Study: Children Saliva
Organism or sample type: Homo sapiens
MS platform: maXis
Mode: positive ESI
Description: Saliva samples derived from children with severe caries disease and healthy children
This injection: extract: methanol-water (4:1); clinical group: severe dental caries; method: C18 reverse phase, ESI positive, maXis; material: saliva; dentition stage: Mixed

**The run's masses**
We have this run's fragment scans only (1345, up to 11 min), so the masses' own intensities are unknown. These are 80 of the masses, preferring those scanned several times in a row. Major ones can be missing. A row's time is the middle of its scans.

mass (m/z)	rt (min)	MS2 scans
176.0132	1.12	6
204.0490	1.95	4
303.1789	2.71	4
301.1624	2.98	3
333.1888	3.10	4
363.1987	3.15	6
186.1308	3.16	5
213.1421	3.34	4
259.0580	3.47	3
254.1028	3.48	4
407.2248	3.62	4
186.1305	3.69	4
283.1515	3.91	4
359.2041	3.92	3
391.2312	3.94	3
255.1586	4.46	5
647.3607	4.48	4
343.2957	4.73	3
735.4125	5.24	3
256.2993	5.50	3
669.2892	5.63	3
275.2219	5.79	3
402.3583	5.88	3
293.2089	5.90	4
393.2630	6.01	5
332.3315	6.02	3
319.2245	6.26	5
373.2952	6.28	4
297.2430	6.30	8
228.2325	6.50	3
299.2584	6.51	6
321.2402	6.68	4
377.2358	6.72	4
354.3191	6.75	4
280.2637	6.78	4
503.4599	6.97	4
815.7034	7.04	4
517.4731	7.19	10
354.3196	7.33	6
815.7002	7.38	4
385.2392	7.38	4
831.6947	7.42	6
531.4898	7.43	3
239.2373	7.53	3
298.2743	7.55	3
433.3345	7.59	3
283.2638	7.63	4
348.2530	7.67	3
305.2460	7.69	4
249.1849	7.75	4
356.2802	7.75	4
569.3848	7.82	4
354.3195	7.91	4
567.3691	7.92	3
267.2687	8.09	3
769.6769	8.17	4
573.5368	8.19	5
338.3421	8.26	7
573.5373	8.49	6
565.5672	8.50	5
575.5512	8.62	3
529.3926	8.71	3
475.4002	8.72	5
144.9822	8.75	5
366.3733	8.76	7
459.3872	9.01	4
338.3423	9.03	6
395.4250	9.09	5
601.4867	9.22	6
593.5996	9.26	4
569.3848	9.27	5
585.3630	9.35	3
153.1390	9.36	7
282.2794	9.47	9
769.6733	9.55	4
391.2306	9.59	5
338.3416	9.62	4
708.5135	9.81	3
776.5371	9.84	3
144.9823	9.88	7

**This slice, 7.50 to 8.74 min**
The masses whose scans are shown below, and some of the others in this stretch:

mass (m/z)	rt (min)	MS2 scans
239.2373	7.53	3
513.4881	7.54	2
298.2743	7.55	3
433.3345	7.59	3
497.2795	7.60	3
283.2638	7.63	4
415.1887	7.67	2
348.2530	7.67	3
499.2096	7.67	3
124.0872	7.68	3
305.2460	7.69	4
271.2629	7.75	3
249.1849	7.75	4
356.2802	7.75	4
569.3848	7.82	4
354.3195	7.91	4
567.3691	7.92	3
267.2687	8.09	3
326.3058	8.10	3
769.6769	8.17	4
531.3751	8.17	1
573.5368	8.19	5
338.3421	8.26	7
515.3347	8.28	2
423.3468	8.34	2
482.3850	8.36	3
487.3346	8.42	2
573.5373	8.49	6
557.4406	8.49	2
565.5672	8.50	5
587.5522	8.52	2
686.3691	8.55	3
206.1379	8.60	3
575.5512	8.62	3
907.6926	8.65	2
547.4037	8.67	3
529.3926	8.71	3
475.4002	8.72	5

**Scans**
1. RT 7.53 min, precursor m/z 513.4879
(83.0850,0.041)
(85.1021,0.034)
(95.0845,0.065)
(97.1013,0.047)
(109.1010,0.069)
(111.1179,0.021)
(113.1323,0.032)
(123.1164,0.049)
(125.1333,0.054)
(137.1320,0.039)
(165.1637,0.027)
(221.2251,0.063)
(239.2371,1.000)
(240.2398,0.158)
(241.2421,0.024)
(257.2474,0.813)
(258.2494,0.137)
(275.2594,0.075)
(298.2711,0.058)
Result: Composition C32H65O4+; not identified further. Estimated probability 1.00.
Peaks: 275.2594 C16H35O3+; 257.2474 C16H33O2+; 239.2371 C16H31O+; 221.2251 C16H29+; 125.1333 C9H17+; 123.1164 C9H15+; 109.1010 C8H13+; 97.1013 C7H13+; 95.0845 C7H11+; 83.0850 C6H11+

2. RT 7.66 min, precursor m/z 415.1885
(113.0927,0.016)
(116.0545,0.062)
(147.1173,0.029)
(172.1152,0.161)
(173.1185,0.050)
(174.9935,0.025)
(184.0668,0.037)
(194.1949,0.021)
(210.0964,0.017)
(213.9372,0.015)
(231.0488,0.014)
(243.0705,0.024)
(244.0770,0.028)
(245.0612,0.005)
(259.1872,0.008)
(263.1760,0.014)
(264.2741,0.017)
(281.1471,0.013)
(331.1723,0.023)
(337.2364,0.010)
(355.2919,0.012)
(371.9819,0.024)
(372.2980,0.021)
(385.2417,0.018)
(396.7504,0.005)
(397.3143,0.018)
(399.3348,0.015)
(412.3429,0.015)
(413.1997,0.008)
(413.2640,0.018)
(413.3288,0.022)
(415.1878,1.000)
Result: Best ion formula, uncertain: C18H36N2NaOS3+. This ion alone may not settle the call.

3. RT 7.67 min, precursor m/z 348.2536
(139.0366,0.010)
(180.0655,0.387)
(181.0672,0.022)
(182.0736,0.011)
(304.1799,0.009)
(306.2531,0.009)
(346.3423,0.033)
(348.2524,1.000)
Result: Composition C21H34NO3+; not identified further. Estimated probability 0.94.
Peaks: 348.2524 C21H34NO3+ (precursor); 180.0655 C9H10NO3+

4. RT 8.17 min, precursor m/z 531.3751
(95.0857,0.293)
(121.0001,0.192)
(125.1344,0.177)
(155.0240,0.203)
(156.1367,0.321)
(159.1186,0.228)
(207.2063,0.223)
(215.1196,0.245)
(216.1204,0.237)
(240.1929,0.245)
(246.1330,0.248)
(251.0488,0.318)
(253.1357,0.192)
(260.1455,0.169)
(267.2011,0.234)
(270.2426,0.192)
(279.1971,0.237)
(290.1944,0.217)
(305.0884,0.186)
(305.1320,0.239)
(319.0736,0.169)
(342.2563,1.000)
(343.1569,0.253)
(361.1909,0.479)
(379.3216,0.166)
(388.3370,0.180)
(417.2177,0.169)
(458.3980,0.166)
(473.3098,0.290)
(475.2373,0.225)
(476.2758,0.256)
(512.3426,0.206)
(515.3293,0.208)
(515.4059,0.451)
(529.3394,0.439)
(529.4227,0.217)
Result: Low-mass fragments fit 95.0857 C7H11+.

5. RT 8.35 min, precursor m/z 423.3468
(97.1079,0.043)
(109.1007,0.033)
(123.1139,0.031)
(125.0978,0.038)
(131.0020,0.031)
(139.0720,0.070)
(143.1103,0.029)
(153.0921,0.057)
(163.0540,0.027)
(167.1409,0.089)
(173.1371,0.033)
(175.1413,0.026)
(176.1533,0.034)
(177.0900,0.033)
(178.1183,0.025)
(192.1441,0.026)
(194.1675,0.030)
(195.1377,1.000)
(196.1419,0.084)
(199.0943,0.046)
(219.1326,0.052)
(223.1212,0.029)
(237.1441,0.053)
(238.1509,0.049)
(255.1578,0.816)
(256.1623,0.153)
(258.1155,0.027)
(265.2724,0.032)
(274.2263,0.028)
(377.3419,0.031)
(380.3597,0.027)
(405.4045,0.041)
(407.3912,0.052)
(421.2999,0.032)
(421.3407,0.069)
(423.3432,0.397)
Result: Composition C26H47O4+; not identified further. This ion alone may not settle the call. Estimated probability 0.94.
Peaks: 423.3432 C26H47O4+ (precursor); 255.1578 C14H23O4+; 195.1377 C12H19O2+

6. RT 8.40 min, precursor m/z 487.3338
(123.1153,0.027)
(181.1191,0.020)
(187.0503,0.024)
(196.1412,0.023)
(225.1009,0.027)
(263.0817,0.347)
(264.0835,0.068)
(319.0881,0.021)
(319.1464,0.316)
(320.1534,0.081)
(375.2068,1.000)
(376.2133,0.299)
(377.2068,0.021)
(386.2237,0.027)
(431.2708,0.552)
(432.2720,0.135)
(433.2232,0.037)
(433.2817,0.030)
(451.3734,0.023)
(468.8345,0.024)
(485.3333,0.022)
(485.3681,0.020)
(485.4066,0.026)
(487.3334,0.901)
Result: Ion C30H48O3P+, likely [M+H]+ of C30H47O3P; structure open. Estimated probability 0.93.
Ranked candidates for C30H47O3P [M+H]+: CCP(=O)(Oc1ccc(C(C)(C)C)cc1C(C)(C)C)Oc1ccc(C(C)(C)C)cc1C(C)(C)C (in silico) (0.08); bis(2,4-ditert-butyl-6-methylphenyl) hydrogen phosphite, Cc1cc(C(C)(C)C)cc(C(C)(C)C)c1OP(O)Oc1c(C)cc(C(C)(C)C)cc1C(C)(C)C (0.06); bis(2,4-ditert-butylphenyl) ethyl phosphite, CCOP(Oc1ccc(C(C)(C)C)cc1C(C)(C)C)Oc1ccc(C(C)(C)C)cc1C(C)(C)C (0.04); bis(2,6-ditert-butyl-4-methylphenyl) hydrogen phosphite, Cc1cc(C(C)(C)C)c(OP(O)Oc2c(C(C)(C)C)cc(C)cc2C(C)(C)C)c(C(C)(C)C)c1 (0.04); other (0.78)
Peaks: 487.3334 C30H48O3P+ (precursor); 431.2708 C26H40O3P+ (C4H8 lost); 376.2133 C22H33O3P+•; 375.2068 C22H32O3P+; 319.1464 C18H24O3P+; 263.0817 C14H16O3P+

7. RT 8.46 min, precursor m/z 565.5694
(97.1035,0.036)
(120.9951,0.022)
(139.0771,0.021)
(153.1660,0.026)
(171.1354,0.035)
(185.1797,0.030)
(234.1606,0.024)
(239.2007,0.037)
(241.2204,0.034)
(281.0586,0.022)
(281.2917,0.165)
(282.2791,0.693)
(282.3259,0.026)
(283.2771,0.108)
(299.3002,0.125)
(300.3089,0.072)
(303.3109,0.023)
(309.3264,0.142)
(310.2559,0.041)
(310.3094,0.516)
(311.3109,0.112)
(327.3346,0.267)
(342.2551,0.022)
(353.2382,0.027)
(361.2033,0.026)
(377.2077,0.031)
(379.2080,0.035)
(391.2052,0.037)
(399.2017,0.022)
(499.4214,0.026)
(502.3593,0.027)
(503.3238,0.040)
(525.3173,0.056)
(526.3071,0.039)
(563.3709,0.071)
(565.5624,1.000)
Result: [M+H]+ of C36H72N2O2; probably N-[2-(hexadecanoylamino)ethyl]octadecanamide, CCCCCCCCCCCCCCCCCC(=O)NCCNC(=O)CCCCCCCCCCCCCCC or a near isomer. This scan alone may not settle the call. Estimated probability 0.72.
Peaks: 565.5624 C36H73N2O2+ (precursor); 327.3346 C20H43N2O+; 310.3094 C20H40NO+; 309.3264 C20H41N2+; 282.2791 C18H36NO+; 239.2007 C15H27O2+

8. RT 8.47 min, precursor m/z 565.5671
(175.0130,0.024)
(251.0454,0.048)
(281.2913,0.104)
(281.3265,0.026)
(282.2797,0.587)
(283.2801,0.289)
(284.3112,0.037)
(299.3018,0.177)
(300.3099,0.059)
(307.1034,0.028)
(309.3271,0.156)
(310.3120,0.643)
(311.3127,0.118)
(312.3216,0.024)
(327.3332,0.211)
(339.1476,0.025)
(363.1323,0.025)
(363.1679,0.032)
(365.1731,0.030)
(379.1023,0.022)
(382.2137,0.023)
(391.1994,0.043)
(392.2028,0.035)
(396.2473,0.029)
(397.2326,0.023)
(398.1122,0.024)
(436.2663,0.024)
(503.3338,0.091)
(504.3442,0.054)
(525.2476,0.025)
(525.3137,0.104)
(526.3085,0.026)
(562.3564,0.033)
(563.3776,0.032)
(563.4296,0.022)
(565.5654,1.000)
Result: Ion C36H73N2O2+, likely [M+H]+ of C36H72N2O2; structure open. Estimated probability 0.80.
Ranked candidates for C36H72N2O2 [M+H]+: N-[2-(hexadecanoylamino)ethyl]octadecanamide, CCCCCCCCCCCCCCCCCC(=O)NCCNC(=O)CCCCCCCCCCCCCCC (0.37); N-[4-(hexadecanoylamino)butyl]hexadecanamide, CCCCCCCCCCCCCCCC(=O)NCCCCNC(=O)CCCCCCCCCCCCCCC (0.18); other (0.45)
Peaks: 565.5654 C36H73N2O2+ (precursor); 310.3120 C20H40NO+; 309.3271 C20H41N2+; 282.2797 C18H36NO+

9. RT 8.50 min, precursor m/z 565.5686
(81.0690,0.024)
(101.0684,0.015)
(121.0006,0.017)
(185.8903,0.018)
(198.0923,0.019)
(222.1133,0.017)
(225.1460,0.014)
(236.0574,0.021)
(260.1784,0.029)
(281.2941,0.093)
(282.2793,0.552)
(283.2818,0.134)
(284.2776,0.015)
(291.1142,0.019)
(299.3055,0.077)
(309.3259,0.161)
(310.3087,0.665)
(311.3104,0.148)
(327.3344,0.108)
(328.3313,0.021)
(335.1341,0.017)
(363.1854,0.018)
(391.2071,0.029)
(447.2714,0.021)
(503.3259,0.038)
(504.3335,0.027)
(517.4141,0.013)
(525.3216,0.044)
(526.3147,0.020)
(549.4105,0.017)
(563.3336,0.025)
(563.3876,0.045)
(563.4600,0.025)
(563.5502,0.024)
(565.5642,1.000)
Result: [M+H]+ of C36H72N2O2; probably N-[2-(hexadecanoylamino)ethyl]octadecanamide, CCCCCCCCCCCCCCCCCC(=O)NCCNC(=O)CCCCCCCCCCCCCCC or a near isomer. Estimated probability 0.71.
Peaks: 565.5642 C36H73N2O2+ (precursor); 327.3344 C20H43N2O+; 310.3087 C20H40NO+; 309.3259 C20H41N2+; 299.3055 C18H39N2O+; 282.2793 C18H36NO+; 281.2941 C18H37N2+

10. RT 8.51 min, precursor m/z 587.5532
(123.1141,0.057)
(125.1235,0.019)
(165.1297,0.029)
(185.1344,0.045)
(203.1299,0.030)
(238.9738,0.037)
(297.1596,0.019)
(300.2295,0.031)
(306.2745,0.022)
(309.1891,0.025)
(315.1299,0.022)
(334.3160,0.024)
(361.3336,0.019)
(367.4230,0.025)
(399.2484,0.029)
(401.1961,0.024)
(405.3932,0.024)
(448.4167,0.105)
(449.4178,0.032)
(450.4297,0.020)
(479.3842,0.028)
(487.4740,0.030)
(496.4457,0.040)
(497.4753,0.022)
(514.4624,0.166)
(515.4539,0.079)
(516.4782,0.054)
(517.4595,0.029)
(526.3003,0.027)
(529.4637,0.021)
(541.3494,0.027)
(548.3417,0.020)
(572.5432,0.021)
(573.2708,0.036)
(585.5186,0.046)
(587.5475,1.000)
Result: Elutes with scan 7, and the two masses fit one molecule, C36H72N2O2, as [M+H]+ there and [M+Na]+ here. The ion is then C36H72N2NaO2+.

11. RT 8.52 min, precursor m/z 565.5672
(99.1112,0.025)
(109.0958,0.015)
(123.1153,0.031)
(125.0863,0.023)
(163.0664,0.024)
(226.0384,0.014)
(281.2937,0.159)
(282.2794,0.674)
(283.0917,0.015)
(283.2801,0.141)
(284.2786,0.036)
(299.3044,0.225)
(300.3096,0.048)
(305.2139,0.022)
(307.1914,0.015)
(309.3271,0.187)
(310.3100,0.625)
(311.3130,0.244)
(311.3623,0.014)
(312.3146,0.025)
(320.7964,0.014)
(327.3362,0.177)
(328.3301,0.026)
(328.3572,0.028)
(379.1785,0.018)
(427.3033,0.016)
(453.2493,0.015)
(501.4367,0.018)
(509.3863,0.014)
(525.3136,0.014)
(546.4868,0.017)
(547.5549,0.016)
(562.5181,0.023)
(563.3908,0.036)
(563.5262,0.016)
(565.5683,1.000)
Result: [M+H]+ of C36H72N2O2; probably N-[2-(hexadecanoylamino)ethyl]octadecanamide, CCCCCCCCCCCCCCCCCC(=O)NCCNC(=O)CCCCCCCCCCCCCCC or a near isomer. Estimated probability 0.72.
Peaks: 565.5683 C36H73N2O2+ (precursor); 328.3572 C21H46NO+; 327.3362 C20H43N2O+; 310.3100 C20H40NO+; 309.3271 C20H41N2+; 299.3044 C18H39N2O+; 282.2794 C18H36NO+; 281.2937 C18H37N2+

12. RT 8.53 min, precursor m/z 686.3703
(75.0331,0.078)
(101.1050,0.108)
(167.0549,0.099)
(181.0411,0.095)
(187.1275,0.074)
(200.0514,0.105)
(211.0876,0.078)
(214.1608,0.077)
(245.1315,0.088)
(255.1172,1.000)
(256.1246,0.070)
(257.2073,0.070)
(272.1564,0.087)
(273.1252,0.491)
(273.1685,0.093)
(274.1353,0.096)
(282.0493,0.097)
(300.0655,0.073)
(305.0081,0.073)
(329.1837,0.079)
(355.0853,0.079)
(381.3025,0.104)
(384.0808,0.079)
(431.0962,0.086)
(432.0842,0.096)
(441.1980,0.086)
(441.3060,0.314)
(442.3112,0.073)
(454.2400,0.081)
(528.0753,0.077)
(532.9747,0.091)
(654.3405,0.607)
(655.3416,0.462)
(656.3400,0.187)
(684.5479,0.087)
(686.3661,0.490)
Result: Precursor loses CH4O to 654.3405.

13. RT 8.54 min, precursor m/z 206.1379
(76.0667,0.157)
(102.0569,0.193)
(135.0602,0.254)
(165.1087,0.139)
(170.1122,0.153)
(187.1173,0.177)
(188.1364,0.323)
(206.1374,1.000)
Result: Best ion formula, uncertain: C9H20NO4+. This scan alone may not settle the call. Some main peaks are unassigned, so the spectrum may be mixed.

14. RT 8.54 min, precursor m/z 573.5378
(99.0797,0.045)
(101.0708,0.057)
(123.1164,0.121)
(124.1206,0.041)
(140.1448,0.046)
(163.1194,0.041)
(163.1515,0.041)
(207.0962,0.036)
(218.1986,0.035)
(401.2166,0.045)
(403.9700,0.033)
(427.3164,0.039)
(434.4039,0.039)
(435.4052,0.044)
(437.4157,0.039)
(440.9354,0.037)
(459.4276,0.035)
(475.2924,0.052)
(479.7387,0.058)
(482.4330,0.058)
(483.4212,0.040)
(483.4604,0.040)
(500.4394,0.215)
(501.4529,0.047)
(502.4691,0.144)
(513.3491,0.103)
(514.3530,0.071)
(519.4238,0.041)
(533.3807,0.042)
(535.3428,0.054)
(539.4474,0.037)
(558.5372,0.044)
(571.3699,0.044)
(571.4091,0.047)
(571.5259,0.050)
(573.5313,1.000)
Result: Low-mass fragments fit 123.1164 C9H15+, 101.0708 C4H9N2O+.

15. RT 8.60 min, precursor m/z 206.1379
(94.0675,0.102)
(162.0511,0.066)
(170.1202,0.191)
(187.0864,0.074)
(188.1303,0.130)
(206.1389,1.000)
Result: Best ion formula, uncertain: C9H20NO4+. This scan alone may not settle the call.

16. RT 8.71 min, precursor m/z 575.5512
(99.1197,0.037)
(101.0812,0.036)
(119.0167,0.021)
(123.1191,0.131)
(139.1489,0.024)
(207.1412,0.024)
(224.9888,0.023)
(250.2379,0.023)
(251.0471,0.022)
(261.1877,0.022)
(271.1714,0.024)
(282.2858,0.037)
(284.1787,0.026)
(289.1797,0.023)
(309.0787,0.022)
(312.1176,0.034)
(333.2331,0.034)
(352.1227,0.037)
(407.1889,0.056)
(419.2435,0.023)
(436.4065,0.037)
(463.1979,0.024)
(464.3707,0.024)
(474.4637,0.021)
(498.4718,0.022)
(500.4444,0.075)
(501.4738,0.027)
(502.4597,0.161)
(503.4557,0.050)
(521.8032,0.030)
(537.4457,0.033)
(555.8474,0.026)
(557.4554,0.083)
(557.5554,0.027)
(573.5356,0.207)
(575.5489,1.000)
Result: Low-mass fragments fit 139.1489 C10H19+, 101.0812 C3H9N4+.

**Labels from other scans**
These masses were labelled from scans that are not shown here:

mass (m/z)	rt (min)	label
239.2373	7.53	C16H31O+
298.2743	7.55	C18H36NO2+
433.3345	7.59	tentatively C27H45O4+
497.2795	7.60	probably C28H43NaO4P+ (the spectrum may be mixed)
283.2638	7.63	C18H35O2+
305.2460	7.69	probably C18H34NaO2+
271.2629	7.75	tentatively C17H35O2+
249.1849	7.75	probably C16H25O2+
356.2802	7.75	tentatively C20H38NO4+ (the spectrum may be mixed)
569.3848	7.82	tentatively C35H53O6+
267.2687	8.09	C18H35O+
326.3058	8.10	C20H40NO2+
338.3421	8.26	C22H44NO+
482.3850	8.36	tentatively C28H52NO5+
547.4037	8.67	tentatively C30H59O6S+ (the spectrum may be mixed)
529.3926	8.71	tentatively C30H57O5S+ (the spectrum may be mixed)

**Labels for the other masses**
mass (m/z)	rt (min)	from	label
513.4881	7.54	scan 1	C32H65O4+
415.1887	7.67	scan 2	tentatively C18H36N2NaOS3+
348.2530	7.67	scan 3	C21H34NO3+
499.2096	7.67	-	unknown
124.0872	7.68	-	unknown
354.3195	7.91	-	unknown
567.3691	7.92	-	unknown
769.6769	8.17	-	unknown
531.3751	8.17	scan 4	unknown
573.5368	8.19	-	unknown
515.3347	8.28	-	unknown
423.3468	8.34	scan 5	probably C26H47O4+
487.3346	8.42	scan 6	probably C30H47O3P [M+H]+
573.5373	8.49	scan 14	unknown
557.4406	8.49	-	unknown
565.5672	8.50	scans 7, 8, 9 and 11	likely N-[2-(hexadecanoylamino)ethyl]octadecanamide or an isomer, C36H72N2O2 [M+H]+, usually a lab contaminant
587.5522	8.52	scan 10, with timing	probably [M+Na]+ of the molecule that gives 565.5672 (likely N-[2-(hexadecanoylamino)ethyl]octadecanamide or an isomer), usually a lab contaminant
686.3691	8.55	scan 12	unknown
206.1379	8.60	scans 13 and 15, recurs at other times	tentatively C9H20NO4+ (the spectrum may be mixed) (perhaps background, or a peak's tail)
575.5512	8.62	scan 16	unknown
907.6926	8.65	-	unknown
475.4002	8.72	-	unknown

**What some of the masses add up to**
- At 8.50 min, 2 masses probably come from one molecule, likely N-[2-(hexadecanoylamino)ethyl]octadecanamide or an isomer (C36H72N2O2), usually a lab contaminant: 565.5672 [M+H]+ and 587.5522 [M+Na]+.